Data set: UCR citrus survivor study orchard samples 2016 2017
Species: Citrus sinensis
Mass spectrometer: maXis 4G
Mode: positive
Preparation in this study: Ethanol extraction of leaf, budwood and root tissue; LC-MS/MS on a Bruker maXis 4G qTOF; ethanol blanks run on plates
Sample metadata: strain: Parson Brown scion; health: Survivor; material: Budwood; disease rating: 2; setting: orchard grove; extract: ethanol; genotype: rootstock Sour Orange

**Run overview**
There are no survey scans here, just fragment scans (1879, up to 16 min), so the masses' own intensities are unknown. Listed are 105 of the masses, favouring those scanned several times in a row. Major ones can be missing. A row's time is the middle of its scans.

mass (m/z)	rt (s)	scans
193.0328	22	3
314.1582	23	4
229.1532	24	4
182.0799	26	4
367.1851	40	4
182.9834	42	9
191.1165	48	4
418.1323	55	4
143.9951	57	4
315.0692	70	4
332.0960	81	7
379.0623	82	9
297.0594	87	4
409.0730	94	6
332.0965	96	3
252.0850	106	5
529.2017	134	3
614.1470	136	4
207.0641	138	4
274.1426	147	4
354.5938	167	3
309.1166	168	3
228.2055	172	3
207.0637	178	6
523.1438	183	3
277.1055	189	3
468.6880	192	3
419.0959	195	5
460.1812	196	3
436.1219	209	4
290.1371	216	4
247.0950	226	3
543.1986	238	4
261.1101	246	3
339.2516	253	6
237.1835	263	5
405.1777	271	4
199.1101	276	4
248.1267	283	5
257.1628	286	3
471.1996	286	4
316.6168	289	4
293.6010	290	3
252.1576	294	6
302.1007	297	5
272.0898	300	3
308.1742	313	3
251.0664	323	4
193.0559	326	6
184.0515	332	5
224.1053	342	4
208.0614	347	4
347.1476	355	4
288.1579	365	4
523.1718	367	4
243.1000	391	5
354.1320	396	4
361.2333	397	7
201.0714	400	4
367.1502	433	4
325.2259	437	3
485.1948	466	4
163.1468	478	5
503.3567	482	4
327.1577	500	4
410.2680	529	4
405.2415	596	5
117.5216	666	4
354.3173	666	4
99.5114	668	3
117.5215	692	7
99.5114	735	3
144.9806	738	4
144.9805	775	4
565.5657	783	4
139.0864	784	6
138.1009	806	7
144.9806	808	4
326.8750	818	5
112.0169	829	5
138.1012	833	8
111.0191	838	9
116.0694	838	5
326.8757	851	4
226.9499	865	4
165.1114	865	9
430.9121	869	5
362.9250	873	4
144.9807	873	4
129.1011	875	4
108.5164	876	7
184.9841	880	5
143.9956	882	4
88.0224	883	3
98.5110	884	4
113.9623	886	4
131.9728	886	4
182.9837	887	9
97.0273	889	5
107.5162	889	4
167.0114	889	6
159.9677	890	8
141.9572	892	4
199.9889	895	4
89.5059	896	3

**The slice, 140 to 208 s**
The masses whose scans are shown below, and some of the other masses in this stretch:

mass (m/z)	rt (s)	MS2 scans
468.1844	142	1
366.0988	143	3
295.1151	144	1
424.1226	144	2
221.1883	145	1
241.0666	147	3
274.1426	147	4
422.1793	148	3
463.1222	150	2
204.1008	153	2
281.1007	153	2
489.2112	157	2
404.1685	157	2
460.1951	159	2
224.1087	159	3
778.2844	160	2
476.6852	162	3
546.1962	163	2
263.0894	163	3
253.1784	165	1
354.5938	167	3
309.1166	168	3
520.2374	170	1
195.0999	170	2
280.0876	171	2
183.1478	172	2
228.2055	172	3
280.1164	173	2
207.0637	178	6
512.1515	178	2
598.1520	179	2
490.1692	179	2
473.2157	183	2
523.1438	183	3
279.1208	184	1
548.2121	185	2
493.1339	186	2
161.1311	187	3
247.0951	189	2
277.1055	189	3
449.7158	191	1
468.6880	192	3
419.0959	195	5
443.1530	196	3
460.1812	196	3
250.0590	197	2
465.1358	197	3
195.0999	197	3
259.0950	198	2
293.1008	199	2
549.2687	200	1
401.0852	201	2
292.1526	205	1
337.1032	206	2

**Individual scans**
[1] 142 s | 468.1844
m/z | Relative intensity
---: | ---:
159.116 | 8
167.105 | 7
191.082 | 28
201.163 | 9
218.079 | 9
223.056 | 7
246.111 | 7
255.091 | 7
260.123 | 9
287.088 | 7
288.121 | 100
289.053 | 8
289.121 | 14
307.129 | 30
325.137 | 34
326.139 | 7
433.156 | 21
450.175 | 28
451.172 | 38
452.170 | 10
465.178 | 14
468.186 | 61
C22H30NO10+; most likely C22H29NO10 as [M+H]+. No structure assigned.
Peak assignments: 468.186 C22H30NO10+ precursor; 450.175 C22H28NO9+; 307.129 C20H19O3+; 289.121 C20H17O2+; 289.053 C11H13O9+; 288.121 C16H18NO4+; 287.088 C16H15O5+; 246.111 C14H16NO3+; 218.079 C12H12NO3+; 201.163 C15H21+; 167.105 C10H15O2+; 159.116 C12H15+

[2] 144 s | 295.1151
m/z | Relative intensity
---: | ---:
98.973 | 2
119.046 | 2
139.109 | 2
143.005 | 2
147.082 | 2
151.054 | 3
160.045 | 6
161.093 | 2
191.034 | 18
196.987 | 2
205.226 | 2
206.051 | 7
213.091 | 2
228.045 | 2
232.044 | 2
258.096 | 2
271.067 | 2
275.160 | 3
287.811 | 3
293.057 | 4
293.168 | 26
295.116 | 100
Composition C15H19O6+; not identified further. This scan alone may not settle the call.

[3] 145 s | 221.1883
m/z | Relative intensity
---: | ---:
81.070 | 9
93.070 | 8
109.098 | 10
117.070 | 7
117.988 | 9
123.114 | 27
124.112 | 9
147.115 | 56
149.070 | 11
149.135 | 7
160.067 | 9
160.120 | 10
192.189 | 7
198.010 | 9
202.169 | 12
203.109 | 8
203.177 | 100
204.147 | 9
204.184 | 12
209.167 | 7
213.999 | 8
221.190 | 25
C15H25O+; most likely C15H24O as [M+H]+. No structure assigned.
Possible structures for C15H24O [M+H]+ (probability): b-Caryophyllene oxide, C=C1CCC2OC2(C)CCC2C1CC2(C)C, p=0.16; other, p=0.84
Peak assignments: 221.190 C15H25O+ precursor; 203.177 C15H23+; 147.115 C11H15+; 117.070 C9H9+; 93.070 C7H9+; 81.070 C6H9+

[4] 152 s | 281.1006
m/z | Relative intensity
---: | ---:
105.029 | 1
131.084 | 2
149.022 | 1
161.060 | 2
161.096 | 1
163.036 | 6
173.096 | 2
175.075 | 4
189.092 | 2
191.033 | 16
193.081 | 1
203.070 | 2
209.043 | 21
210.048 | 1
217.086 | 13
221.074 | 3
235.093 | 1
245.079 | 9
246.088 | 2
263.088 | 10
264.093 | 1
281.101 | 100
C14H17O6+; most likely C14H16O6 as [M+H]+. No structure assigned.
Peak assignments: 281.101 C14H17O6+ precursor; 263.088 C14H15O5+; 245.079 C14H13O4+; 235.093 C13H15O4+; 209.043 C10H9O5+; 203.070 C12H11O3+; 191.033 C10H7O4+; 175.075 C11H11O2+; 173.096 C12H13O+; 161.096 C11H13O+; 149.022 C8H5O3+; 131.084 C10H11+

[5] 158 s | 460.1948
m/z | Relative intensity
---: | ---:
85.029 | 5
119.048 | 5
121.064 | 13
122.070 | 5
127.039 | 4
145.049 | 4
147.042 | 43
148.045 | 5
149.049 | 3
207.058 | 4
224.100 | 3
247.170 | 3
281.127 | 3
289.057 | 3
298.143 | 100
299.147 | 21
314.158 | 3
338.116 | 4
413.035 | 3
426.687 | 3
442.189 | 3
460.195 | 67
C24H30NO8+; most likely C24H29NO8 as [M+H]+. No structure assigned.
Possible structures for C24H29NO8 [M+H]+ (probability): CN(CCc1ccc(OC2OC(CO)C(O)C(O)C2O)cc1)C(=O)C=Cc1ccc(O)cc1 (in silico), p=0.10; other, p=0.90
Peak assignments: 460.195 C24H30NO8+ precursor; 298.143 C18H20NO3+; 147.042 C9H7O2+; 121.064 C8H9O+; 119.048 C8H7O+; 85.029 C4H5O2+

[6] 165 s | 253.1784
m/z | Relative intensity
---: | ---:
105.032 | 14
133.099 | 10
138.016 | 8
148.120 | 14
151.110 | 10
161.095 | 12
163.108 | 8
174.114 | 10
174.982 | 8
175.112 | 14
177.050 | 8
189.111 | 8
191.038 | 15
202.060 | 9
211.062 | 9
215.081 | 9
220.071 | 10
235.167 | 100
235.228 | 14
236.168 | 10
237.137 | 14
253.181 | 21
C15H25O3+; most likely C15H24O3 as [M+H]+. No structure assigned.
Possible structures for C15H24O3 [M+H]+ (probability): Helminthosporic acid, CC1=C(C(=O)O)C2C(C(C)C)CCC1(C)C2CO, p=0.06; Acorusdiol, CC1=C2C(=O)C(C(C)C)CCC2(C)C(O)CC1O, p=0.04; other, p=0.90
Peak assignments: 253.181 C15H25O3+ precursor; 235.167 C15H23O2+; 175.112 C12H15O+; 151.110 C10H15O+; 133.099 C10H13+; 105.032 C7H5O+

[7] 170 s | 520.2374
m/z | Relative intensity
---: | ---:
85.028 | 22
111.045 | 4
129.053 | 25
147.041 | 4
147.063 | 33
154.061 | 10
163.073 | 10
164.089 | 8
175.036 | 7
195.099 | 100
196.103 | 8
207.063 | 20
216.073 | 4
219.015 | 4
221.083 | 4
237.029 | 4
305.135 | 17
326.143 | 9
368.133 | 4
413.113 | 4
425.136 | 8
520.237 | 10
Tentatively C=CCc1cc(OC)c(OC2OC(COC3OC(C)C(O)C(O)C3O)C(O)C(O)C2O)c(OC)c1 or a related isomer (C23H34O12, [M+NH4]+).
Possible structures for C23H34O12 [M+NH4]+ (probability): C=CCc1cc(OC)c(OC2OC(COC3OC(C)C(O)C(O)C3O)C(O)C(O)C2O)c(OC)c1, p=0.37; other, p=0.63
Peak assignments: 520.237 C23H38NO12+ precursor; 326.143 C12H24NO9+; 207.063 C11H11O4+; 195.099 C11H15O3+; 154.061 C8H10O3+•; 147.063 C6H11O4+; 129.053 C6H9O3+; 85.028 C4H5O2+

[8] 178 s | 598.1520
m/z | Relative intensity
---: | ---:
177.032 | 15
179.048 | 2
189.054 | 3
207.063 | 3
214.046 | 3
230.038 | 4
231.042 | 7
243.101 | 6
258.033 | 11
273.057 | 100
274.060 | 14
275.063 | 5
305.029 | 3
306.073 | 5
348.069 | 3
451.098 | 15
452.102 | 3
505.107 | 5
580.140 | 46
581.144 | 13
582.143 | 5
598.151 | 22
Mass differences fit H2O to 580.140. Candidate ion formulas, none certain: C27H29NNaO13+ 0.26. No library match.

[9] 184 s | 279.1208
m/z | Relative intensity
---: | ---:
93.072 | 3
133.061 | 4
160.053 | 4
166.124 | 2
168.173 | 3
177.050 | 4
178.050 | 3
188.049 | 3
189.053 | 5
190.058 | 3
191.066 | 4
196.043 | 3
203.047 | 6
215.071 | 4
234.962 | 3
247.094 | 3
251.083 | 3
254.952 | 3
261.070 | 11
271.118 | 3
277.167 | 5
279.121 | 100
Ion formula probably C15H19O5+.

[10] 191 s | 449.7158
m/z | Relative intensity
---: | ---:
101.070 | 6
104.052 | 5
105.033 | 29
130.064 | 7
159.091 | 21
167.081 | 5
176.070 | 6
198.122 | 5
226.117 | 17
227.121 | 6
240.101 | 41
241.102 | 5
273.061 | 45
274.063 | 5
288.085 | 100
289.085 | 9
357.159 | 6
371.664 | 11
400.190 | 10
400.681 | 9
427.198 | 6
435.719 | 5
Fragments with one fitting formula: 130.064 C9H8N+, 101.070 C4H9N2O+. Formula: undetermined. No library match.

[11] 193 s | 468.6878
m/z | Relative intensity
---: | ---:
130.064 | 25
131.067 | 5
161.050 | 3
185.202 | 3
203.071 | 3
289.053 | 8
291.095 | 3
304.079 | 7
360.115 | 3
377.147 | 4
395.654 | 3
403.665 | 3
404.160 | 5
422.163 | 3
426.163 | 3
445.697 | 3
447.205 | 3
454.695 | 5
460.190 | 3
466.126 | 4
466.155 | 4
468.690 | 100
Fragments with one fitting formula: 130.064 C9H8N+. Commonly read as 130.064 (indole methylene), though other structures fit. Formula: undetermined. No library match.

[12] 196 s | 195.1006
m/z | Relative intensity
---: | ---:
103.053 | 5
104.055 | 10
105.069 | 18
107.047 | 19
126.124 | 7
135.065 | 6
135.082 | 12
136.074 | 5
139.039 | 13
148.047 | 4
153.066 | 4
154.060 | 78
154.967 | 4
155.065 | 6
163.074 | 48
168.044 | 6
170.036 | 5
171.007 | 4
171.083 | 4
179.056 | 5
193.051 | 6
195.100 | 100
Composition C11H15O3+; not identified further. This scan alone may not settle the call.

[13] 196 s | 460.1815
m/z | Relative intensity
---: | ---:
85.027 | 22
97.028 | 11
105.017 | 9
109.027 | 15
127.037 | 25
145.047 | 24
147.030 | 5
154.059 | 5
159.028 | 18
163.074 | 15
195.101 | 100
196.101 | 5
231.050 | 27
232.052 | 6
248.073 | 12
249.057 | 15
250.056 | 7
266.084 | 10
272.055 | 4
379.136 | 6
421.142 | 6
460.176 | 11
C20H30NO11+; most likely C20H26O11 as [M+NH4]+. No structure assigned.
Peak assignments: 460.176 C20H30NO11+ precursor; 379.136 C19H23O8+; 266.084 C9H16NO8+; 249.057 C9H13O8+; 248.073 C9H14NO7+; 231.050 C9H11O7+; 195.101 C11H15O3+; 163.074 C10H11O2+; 159.028 C6H7O5+; 127.037 C6H7O3+; 109.027 C6H5O2+; 105.017 C3H5O4+; 97.028 C5H5O2+; 85.027 C4H5O2+

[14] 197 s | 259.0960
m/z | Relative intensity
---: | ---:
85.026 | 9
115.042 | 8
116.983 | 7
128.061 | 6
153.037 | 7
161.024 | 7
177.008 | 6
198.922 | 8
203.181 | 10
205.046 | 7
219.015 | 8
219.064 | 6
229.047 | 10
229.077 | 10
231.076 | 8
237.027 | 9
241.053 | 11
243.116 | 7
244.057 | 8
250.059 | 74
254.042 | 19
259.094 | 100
Composition C15H15O4+; not identified further. This scan alone may not settle the call.

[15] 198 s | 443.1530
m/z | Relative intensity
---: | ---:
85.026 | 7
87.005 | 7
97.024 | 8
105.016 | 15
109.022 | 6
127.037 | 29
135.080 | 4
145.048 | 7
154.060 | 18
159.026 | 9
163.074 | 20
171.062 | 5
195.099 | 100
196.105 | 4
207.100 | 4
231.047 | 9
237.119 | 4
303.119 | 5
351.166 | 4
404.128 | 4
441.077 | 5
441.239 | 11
Elutes with scan 13, and together they fit one molecule, C20H26O11, as [M+NH4]+ there and [M+H]+ here. So this ion is probably C20H27O11+.
Peak assignments: 303.119 C17H19O5+; 231.047 C9H11O7+; 195.099 C11H15O3+; 163.074 C10H11O2+; 154.060 C8H10O3+•; 145.048 C6H9O4+; 127.037 C6H7O3+

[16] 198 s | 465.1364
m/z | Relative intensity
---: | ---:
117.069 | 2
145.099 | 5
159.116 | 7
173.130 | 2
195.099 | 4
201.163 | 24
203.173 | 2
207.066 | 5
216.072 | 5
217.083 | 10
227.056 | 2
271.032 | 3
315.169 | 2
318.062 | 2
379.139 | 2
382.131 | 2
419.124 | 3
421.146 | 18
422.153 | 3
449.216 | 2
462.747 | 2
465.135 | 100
Appears at about the same time as scan 13, and the two masses fit one molecule, C20H26O11, as [M+NH4]+ there and [M+Na]+ here. So this ion is probably C20H26NaO11+.
Peak assignments: 465.135 C20H26NaO11+ precursor; 421.146 C19H26NaO9+; 201.163 C15H21+; 173.130 C13H17+; 159.116 C12H15+; 117.069 C9H9+

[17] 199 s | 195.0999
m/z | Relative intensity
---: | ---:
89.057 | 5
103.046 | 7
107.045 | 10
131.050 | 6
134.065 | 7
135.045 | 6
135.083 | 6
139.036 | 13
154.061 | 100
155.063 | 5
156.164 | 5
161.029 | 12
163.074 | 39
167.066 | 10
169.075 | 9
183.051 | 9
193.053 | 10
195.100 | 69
Tentatively Methoxyeugenol, C=CCc1cc(OC)c(O)c(OC)c1 (C11H14O3, [M+H]+). This scan alone may not settle the call.
Possible structures for C11H14O3 [M+H]+ (probability): Methoxyeugenol, C=CCc1cc(OC)c(O)c(OC)c1, p=0.53; C=CCc1cc(O)c(OC)c(OC)c1, p=0.11; other, p=0.36
Peak assignments: 195.100 C11H15O3+ precursor; 163.074 C10H11O2+; 154.061 C8H10O3+•

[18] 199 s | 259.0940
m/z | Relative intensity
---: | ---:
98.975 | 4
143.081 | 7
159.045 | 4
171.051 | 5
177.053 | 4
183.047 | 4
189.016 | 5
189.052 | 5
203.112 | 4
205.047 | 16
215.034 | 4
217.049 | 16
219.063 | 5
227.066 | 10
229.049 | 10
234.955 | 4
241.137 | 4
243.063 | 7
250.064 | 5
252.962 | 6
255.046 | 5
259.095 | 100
Composition C15H15O4+; not identified further.

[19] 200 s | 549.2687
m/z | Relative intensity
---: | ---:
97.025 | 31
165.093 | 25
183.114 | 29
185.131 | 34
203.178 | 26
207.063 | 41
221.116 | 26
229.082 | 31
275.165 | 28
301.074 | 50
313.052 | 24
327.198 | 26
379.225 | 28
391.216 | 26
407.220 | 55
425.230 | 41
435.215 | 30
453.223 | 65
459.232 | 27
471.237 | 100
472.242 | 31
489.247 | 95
Ion formula probably C29H41O10+. This scan alone may not settle the call.
Peak assignments: 489.247 C27H37O8+; 471.237 C27H35O7+; 459.232 C26H35O7+; 453.223 C27H33O6+; 435.215 C27H31O5+; 425.230 C26H33O5+; 407.220 C26H31O4+; 379.225 C25H31O3+; 327.198 C14H31O8+; 313.052 C13H13O9+; 221.116 C13H17O3+; 207.063 C11H11O4+; 203.178 C15H23+; 185.131 C14H17+

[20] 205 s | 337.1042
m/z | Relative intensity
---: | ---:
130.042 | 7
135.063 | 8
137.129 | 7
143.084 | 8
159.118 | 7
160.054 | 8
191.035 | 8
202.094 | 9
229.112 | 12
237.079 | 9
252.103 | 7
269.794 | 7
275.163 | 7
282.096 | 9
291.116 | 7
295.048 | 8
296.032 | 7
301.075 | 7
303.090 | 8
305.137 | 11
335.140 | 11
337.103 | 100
Ion formula probably C20H17O5+. This scan alone may not settle the call.

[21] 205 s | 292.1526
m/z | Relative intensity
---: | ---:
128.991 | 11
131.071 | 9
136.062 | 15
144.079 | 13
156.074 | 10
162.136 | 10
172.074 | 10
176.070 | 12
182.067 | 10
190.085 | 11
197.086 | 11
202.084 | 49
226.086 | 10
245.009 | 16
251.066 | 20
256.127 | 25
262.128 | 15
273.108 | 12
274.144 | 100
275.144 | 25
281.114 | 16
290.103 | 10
C16H22NO4+; most likely C16H21NO4 as [M+H]+. No structure assigned.

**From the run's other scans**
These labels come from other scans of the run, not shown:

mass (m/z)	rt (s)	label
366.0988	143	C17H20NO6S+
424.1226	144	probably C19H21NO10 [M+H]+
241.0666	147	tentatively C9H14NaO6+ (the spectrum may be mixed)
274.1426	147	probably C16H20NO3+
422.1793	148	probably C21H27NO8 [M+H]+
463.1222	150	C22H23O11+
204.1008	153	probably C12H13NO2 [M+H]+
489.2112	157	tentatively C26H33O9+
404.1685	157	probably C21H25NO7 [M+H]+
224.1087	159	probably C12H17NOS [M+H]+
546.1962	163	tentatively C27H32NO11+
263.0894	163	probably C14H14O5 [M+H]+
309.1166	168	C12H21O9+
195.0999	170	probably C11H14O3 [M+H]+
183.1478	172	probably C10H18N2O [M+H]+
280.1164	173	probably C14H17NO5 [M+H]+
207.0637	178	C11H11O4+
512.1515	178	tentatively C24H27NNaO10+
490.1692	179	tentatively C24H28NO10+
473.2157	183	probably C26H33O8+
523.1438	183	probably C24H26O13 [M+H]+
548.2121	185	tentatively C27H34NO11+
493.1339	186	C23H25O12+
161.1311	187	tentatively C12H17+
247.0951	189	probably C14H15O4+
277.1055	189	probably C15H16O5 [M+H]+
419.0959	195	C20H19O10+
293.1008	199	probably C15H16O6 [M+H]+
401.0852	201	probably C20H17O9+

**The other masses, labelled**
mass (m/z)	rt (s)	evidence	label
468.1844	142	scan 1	probably C22H29NO10 [M+H]+
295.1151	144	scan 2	probably C15H19O6+
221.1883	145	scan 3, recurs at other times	probably C15H24O [M+H]+ (perhaps background, or a peak's tail)
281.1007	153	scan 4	probably C14H16O6 [M+H]+
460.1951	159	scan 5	probably C24H29NO8 [M+H]+
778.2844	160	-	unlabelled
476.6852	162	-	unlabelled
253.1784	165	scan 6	probably C15H24O3 [M+H]+
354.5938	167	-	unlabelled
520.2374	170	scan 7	tentatively C=CCc1cc(OC)c(OC2OC(COC3OC(C)C(O)C(O)C3O)C(O)C(O)C2O)c(OC)c1 or an isomer, C23H34O12 [M+NH4]+
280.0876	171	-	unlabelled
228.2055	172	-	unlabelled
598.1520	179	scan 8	unlabelled
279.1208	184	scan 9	tentatively C15H19O5+
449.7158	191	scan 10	unlabelled
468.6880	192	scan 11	unlabelled
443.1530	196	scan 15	probably C20H26O11 [M+H]+
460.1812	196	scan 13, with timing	probably [M+NH4]+ of the molecule that gives 443.1530 (C20H26O11)
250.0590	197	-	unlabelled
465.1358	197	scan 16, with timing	probably [M+Na]+ of the molecule that gives 443.1530 (C20H26O11)
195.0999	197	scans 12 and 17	tentatively Methoxyeugenol, C11H14O3 [M+H]+
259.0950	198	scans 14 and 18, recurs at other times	probably C15H15O4+ (perhaps background, or a peak's tail)
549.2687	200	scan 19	tentatively C29H41O10+
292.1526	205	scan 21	probably C16H21NO4 [M+H]+
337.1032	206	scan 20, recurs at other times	tentatively C20H17O5+ (perhaps background, or a peak's tail)

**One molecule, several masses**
- At 196 s, 3 masses probably come from one molecule, C20H26O11: 443.1530 [M+H]+, 465.1358 [M+Na]+ and 460.1812 [M+NH4]+.